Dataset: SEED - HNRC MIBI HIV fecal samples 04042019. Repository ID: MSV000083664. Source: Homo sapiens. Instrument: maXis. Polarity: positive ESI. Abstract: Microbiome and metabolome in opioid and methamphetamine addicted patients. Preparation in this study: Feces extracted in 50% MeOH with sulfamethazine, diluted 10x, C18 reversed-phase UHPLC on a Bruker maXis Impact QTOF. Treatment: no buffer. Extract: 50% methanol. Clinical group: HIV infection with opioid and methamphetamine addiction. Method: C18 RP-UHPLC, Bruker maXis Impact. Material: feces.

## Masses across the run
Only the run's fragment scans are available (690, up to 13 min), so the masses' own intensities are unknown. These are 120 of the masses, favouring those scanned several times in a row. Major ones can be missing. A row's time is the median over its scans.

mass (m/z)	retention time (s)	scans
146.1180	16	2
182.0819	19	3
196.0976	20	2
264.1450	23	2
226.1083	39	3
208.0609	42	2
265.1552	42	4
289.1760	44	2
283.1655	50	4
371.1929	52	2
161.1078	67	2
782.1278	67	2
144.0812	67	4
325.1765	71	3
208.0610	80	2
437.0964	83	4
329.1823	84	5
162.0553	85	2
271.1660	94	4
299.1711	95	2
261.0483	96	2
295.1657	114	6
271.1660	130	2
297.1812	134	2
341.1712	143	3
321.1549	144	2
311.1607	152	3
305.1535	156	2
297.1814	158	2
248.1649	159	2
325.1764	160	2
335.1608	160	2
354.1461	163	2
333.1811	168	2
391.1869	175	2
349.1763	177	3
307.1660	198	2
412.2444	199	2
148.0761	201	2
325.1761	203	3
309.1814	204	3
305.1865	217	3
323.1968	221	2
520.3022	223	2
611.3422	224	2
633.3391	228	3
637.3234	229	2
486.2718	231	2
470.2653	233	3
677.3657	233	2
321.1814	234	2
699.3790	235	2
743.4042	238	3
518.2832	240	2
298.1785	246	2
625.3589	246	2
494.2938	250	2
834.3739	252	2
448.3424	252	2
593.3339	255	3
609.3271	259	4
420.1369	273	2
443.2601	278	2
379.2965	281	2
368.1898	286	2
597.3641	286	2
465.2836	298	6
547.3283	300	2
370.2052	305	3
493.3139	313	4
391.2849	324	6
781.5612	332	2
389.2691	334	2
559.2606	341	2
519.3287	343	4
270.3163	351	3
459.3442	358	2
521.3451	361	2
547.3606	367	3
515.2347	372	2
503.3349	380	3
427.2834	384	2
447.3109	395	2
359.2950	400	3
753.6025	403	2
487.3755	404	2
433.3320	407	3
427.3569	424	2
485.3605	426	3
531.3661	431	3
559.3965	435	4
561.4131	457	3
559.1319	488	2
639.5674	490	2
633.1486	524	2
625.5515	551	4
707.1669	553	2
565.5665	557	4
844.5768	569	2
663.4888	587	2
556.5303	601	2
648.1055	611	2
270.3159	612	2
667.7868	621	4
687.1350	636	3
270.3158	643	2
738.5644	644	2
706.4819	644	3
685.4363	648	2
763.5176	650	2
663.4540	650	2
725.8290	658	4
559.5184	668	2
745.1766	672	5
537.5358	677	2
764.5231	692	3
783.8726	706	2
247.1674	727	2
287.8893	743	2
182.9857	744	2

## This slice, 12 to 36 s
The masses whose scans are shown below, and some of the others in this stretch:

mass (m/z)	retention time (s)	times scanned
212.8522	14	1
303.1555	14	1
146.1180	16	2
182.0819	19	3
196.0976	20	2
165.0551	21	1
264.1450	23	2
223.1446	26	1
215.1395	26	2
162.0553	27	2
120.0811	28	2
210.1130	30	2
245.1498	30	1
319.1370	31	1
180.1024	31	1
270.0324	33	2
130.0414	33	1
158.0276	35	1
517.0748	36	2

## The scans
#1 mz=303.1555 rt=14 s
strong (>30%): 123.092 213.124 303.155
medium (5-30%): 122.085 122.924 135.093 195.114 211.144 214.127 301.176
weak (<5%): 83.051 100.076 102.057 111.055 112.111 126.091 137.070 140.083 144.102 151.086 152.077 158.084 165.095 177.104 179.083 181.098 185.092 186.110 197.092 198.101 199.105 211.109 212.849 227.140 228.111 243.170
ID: Tentative composition C13H23N2O6+.
Candidates for C13H22N2O6 [M+H]+, with the chance of each:
Palythinol, COC1=C(NC(C)CO)CC(O)(CO)CC1=NCC(=O)O (0.16)
COC1=C(NCCO)CC(O)(CO)CC1=[N+](C)CC(=O)[O-] (0.06)
none of these (0.78)
Annotated peaks:
303.155 C13H23N2O6+ (precursor)
227.140 C11H19N2O3+ loss of C2H4O3
213.124 C10H17N2O3+ loss of C3H6O3
211.144 C11H19N2O2+ loss of C2H4O4
197.092 C9H13N2O3+ loss of C4H10O3
195.114 C10H15N2O2+ loss of C3H8O4
135.093 C8H11N2+ loss of C5H12O6
123.092 C7H11N2+ loss of C6H12O6

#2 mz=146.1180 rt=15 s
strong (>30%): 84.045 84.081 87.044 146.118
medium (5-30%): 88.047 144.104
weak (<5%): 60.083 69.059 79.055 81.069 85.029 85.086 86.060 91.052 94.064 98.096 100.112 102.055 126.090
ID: [M]+ of C7H16NO2; best candidate, uncertain: Acetylcholine, CC(=O)OCC[N+](C)(C)C.
Candidates for C7H16NO2 [M]+, with the chance of each:
Acetylcholine, CC(=O)OCC[N+](C)(C)C (0.55)
Deoxycarnitine, C[N+](C)(C)CCCC(=O)O (0.09)
none of these (0.36)
Annotated peaks:
146.118 C7H16NO2+ (precursor)
102.055 C4H8NO2+ loss of C3H8
98.096 C6H12N+ loss of CH4O2
87.044 C4H7O2+ loss of C3H9N
84.081 C5H10N+ loss of C2H6O2
84.045 C4H6NO+

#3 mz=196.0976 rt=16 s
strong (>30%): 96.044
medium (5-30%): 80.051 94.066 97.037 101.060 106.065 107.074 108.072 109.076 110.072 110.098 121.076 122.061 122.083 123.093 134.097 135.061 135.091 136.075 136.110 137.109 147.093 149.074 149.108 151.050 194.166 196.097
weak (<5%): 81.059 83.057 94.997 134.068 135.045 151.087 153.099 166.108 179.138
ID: Tentative composition C10H14NO3+.
Annotated peaks:
196.097 C10H14NO3+ (precursor)
135.045 C8H7O2+ loss of C2H7NO
134.097 C9H12N+ loss of CH2O3
122.061 C7H8NO+ loss of C3H6O2
110.098 C7H12N+ loss of C3H2O3
106.065 C7H8N+ loss of C3H6O3
101.060 C5H9O2+ loss of C5H5NO
96.044 C5H6NO+ loss of C5H8O2
94.066 C6H8N+ loss of C4H6O3

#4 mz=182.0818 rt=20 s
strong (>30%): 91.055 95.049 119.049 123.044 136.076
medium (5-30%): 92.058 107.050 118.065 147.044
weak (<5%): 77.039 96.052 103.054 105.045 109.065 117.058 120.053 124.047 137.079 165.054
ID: Tyrosine, C9H11NO3, [M+H]+, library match (level 2). SMILES NC(Cc1ccc(O)cc1)C(=O)O.
Annotated peaks:
165.054 C9H9O3+ loss of NH3
147.044 C9H7O2+ loss of H2O + NH3
136.076 C8H10NO+ tyrosine immonium
123.044 C7H7O2+ loss of C2H5NO
119.049 C8H7O+ loss of CH5NO2
118.065 C8H8N+ loss of CH2O2 + H2O
109.065 C7H9O+ (*Cc1ccc(O)cc1)
107.050 C7H7O+ hydroxybenzyl
103.054 C8H7+ loss of CH5NO3
95.049 C6H7O+ (*c1ccc(O)cc1)
91.055 C7H7+ benzyl/tropylium
77.039 C6H5+ phenyl

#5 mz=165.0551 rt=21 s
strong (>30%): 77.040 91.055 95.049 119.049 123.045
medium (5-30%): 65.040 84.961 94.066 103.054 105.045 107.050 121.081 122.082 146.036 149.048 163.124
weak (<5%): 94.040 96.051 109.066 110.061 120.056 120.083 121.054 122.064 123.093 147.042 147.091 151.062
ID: Appears at about the same time as scan 4, and the two masses fit one molecule, C9H11NO3, as [M+H]+ there and [M+H-NH3]+ here. The ion is then C9H9O3+.
Annotated peaks:
123.045 C7H7O2+ loss of C2H2O
119.049 C8H7O+ loss of CH2O2
107.050 C7H7O+ loss of C2H2O2
103.054 C8H7+ loss of CH2O3
95.049 C6H7O+ loss of C3H2O2
91.055 C7H7+ loss of C2H2O3

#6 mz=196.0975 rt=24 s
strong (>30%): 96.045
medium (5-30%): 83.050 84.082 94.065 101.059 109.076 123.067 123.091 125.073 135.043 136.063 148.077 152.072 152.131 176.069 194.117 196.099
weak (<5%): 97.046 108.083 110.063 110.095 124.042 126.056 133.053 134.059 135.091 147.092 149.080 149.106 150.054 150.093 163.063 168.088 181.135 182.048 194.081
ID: The ion is C10H14NO3+. This scan alone may not settle the call.
Annotated peaks:
196.099 C10H14NO3+ (precursor)
152.072 C8H10NO2+ loss of C2H4O
148.077 C9H10NO+ loss of CH4O2
101.059 C5H9O2+ loss of C5H5NO
96.045 C5H6NO+ loss of C5H8O2
94.065 C6H8N+ loss of C4H6O3
84.082 C5H10N+ loss of C5H4O3
83.050 C5H7O+ loss of C5H7NO2

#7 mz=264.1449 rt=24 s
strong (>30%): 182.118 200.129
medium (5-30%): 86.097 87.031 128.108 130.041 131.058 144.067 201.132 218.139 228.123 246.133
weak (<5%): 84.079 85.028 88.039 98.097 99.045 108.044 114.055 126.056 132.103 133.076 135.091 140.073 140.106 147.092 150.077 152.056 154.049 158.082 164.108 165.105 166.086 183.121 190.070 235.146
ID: C11H22NO6+; most likely C11H21NO6 as [M+H]+. No structure assigned.
Candidates for C11H21NO6 [M+H]+, with the chance of each:
CC(C)CC(NCC(=O)C(O)C(O)CO)C(=O)O (0.19)
CC(C)CC(NCC1(O)OCC(O)C1O)C(=O)O (in silico) (0.16)
none of these (0.65)
Annotated peaks:
246.133 C11H20NO5+ loss of H2O
228.123 C11H18NO4+ loss of 2 H2O
218.139 C10H20NO4+ loss of CH2O2
200.129 C10H18NO3+ loss of CH2O2 + H2O
182.118 C10H16NO2+
144.067 C6H10NO3+ loss of C5H12O3
128.108 C7H14NO+ loss of C4H8O5
126.056 C6H8NO2+
114.055 C5H8NO2+ loss of C6H14O4
108.044 C6H6NO+
98.097 C6H12N+ loss of C5H10O6
86.097 C5H12N+ loss of C6H10O6

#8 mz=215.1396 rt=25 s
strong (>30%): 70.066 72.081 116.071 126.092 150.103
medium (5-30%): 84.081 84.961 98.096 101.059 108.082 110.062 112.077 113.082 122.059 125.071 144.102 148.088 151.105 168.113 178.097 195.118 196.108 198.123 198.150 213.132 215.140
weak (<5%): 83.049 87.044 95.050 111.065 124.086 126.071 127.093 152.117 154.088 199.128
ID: C10H19N2O3+; most likely C10H18N2O3 as [M+H]+. No structure assigned. Likely class: Carboxylic acids and derivatives.
Annotated peaks:
215.140 C10H19N2O3+ (precursor)
144.102 C7H14NO2+ loss of C3H5NO
126.092 C7H12NO+ loss of C3H7NO2
125.071 C6H9N2O+ loss of C4H10O2
122.059 C7H8NO+
116.071 C5H10NO2+ loss of C5H9NO
112.077 C6H10NO+ loss of C4H9NO2
101.059 C5H9O2+ loss of C5H10N2O
98.096 C6H12N+ loss of C4H7NO3
95.050 C6H7O+ loss of C4H12N2O2
87.044 C4H7O2+ loss of C6H12N2O
84.081 C5H10N+ loss of C5H9NO3
83.049 C5H7O+ loss of C5H12N2O2
72.081 C4H10N+ loss of C6H9NO3
70.066 C4H8N+ loss of C6H11NO3

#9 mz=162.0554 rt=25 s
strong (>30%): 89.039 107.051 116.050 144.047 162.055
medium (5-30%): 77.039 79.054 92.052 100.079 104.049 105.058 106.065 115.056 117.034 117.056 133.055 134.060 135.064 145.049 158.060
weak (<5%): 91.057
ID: C9H8NO2+; most likely C9H7NO2 as [M+H]+. No structure assigned. This scan alone may not settle the call.
Annotated peaks:
162.055 C9H8NO2+ (precursor)
134.060 C8H8NO+ loss of CO
117.034 C8H5O+ loss of CH3NO
116.050 C8H6N+ loss of CH2O2
106.065 C7H8N+ loss of C2O2
104.049 C7H6N+ loss of C2H2O2
89.039 C7H5+ loss of C2H3NO2
79.054 C6H7+ loss of C3HNO2
77.039 C6H5+ loss of C3H3NO2

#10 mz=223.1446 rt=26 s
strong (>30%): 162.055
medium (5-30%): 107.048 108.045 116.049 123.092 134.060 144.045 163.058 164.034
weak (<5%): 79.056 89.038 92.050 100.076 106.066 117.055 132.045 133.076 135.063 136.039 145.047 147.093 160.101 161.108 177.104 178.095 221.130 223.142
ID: Tentative composition C12H19N2O2+. Another ion of the same compound would help confirm this. Some main peaks are unassigned, so the spectrum may be mixed.

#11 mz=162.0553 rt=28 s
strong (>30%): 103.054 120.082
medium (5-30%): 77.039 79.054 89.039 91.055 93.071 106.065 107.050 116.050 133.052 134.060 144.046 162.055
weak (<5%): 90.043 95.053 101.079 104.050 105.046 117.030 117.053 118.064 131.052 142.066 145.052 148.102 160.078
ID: C9H8NO2+; most likely C9H7NO2 as [M+H]+. No structure assigned.
Annotated peaks:
162.055 C9H8NO2+ (precursor)
144.046 C9H6NO+ loss of H2O
134.060 C8H8NO+ loss of CO
116.050 C8H6N+ loss of CH2O2
107.050 C7H7O+ loss of C2HNO
106.065 C7H8N+ loss of C2O2
103.054 C8H7+ loss of CHNO2
91.055 C7H7+ loss of C2HNO2
89.039 C7H5+ loss of C2H3NO2
79.054 C6H7+ loss of C3HNO2
77.039 C6H5+ loss of C3H3NO2

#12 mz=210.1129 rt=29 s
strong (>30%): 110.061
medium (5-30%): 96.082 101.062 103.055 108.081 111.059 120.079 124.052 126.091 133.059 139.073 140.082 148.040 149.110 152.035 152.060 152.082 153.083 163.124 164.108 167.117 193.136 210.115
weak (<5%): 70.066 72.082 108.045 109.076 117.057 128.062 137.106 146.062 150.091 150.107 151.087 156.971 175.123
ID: C11H16NO3+; most likely C11H15NO3 as [M+H]+. No structure assigned.
Annotated peaks:
210.115 C11H16NO3+ (precursor)
164.108 C10H14NO+ loss of CH2O2
152.035 C7H6NO3+ loss of C4H10
150.091 C9H12NO+ loss of C2H4O2
148.040 C8H6NO2+
126.091 C7H12NO+ loss of C4H4O2
124.052 C7H8O2+•
110.061 C6H8NO+ loss of C5H8O2
108.081 C7H10N+ loss of C4H6O3
108.045 C6H6NO+ loss of C5H10O2
103.055 C8H7+ loss of C3H9NO3
96.082 C6H10N+ loss of C5H6O3
72.082 C4H10N+ loss of C7H6O3
70.066 C4H8N+ loss of C7H8O3

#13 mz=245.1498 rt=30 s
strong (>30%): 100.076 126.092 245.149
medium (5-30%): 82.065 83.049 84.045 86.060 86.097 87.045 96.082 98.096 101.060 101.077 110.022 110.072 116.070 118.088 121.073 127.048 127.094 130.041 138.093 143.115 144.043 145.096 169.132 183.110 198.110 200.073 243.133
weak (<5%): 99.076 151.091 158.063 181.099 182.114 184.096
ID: Tentative composition C11H21N2O4+. Likely class: Carboxylic acids and derivatives.
Annotated peaks:
245.149 C11H21N2O4+ (precursor)
130.041 C9H6O+•
126.092 C7H12NO+ loss of C4H9NO3
101.060 C5H9O2+ loss of C6H12N2O2
100.076 C5H10NO+ loss of C6H11NO3
98.096 C6H12N+ loss of C5H9NO4
87.045 C4H7O2+ loss of C7H14N2O2
86.097 C5H12N+ loss of C6H9NO4
86.060 C4H8NO+ loss of C7H13NO3
84.045 C4H6NO+ loss of C7H15NO3
83.049 C5H7O+ loss of C6H14N2O3
82.065 C5H8N+ loss of C6H13NO4

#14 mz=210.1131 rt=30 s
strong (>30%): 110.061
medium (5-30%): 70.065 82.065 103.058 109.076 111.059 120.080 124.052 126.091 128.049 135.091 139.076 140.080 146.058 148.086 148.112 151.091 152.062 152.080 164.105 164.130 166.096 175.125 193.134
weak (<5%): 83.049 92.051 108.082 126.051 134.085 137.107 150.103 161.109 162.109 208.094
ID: C11H16NO3+; most likely C11H15NO3 as [M+H]+. No structure assigned.
Annotated peaks:
148.112 C10H14N+ loss of CH2O3
139.076 C8H11O2+ loss of C3H5NO
128.049 C9H6N+
126.091 C7H12NO+ loss of C4H4O2
110.061 C6H8NO+ loss of C5H8O2
83.049 C5H7O+ loss of C6H9NO2
82.065 C5H8N+ loss of C6H8O3
70.065 C4H8N+ loss of C7H8O3

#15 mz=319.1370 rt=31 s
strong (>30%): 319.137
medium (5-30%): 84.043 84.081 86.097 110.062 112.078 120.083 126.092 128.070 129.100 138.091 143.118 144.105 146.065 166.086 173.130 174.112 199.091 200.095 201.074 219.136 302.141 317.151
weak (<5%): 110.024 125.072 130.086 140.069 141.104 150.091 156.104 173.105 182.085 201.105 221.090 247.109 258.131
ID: Small ions: 143.118 C7H15N2O+, 126.092 C7H12NO+, 125.072 C6H9N2O+, 110.024 C5H4NO2+, 86.097 C5H12N+, 84.081 C5H10N+.

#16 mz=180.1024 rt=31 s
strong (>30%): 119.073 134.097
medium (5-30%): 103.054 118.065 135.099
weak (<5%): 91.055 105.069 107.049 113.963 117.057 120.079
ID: C10H14NO2+; most likely C10H13NO2 as [M+H]+. No structure assigned.
Candidates for C10H13NO2 [M+H]+, with the chance of each:
N-Methylphenylalanine, CNC(Cc1ccccc1)C(=O)O (0.47)
none of these (0.53)
Annotated peaks:
134.097 C9H12N+ loss of CH2O2
119.073 C8H9N+•
118.065 C8H8N+ loss of C2H6O2
103.054 C8H7+ loss of C2H7NO2
91.055 C7H7+ loss of C3H7NO2

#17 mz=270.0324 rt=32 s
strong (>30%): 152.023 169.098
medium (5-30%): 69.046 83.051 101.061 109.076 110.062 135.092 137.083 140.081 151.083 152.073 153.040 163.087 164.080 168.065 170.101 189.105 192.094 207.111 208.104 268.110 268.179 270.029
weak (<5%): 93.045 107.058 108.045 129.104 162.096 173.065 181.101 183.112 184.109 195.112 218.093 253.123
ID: [M+Na]+ of C8H10FN3O3S; best candidate, uncertain: Emtricitabine, Nc1nc(=O)n(C2CSC(CO)O2)cc1F.

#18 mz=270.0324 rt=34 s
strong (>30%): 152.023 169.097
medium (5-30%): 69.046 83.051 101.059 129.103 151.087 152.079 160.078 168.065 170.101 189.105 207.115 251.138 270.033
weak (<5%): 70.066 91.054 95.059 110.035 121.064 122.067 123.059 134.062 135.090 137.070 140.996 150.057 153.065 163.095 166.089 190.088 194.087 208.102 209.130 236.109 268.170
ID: [M+Na]+ of C8H10FN3O3S; best candidate, uncertain: Emtricitabine, Nc1nc(=O)n(C2CSC(CO)O2)cc1F.
Candidates for C8H10FN3O3S [M+Na]+, with the chance of each:
Emtricitabine, Nc1nc(=O)n(C2CSC(CO)O2)cc1F (0.58)
Nc1nc(=O)n(C2COC(CO)S2)cc1F (0.04)
none of these (0.38)
Annotated peaks:
270.033 C8H10FN3NaO3S+ (precursor)
168.065 C8H10NO3+ loss of FN2NaS
152.023 C4H4FN3NaO+ loss of C4H6O2S
110.035 C4H4N3O+ loss of C4H6FNaO2S
95.059 C3H8N2Na+ loss of C5H2FNO3S
69.046 C3H5N2+

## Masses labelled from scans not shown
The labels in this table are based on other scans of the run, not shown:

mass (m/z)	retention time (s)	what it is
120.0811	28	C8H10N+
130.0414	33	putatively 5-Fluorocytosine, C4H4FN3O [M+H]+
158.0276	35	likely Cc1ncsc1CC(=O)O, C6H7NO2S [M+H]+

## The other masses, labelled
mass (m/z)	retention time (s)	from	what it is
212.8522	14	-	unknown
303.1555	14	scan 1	tentatively C13H23N2O6+
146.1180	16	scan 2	tentatively Acetylcholine, C7H16NO2 [M]+
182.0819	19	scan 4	putatively Tyrosine, C9H11NO3 [M+H]+
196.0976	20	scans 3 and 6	tentatively C10H14NO3+
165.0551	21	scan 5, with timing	probably [M+H-NH3]+ of the molecule that gives 182.0819 (putatively Tyrosine)
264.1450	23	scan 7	probably C11H21NO6 [M+H]+
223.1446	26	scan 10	tentatively C12H19N2O2+ (the spectrum may be mixed)
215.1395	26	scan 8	probably C10H18N2O3 [M+H]+
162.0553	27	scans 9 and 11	probably C9H7NO2 [M+H]+
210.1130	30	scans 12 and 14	probably C11H15NO3 [M+H]+
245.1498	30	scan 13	tentatively C11H21N2O4+
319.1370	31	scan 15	unknown
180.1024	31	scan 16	probably C10H13NO2 [M+H]+
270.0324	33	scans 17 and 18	tentatively Emtricitabine, C8H10FN3O3S [M+Na]+
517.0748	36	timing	probably [2M+Na]+ of the molecule that gives 270.0324 (tentatively Emtricitabine)

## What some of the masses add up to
- At 19 s, 2 masses probably come from one molecule, putatively Tyrosine (C9H11NO3): 182.0819 [M+H]+ and 165.0551 [M+H-NH3]+.
- At 33 s, 2 masses probably come from one molecule, tentatively Emtricitabine (C8H10FN3O3S): 270.0324 [M+Na]+ and 517.0748 [2M+Na]+.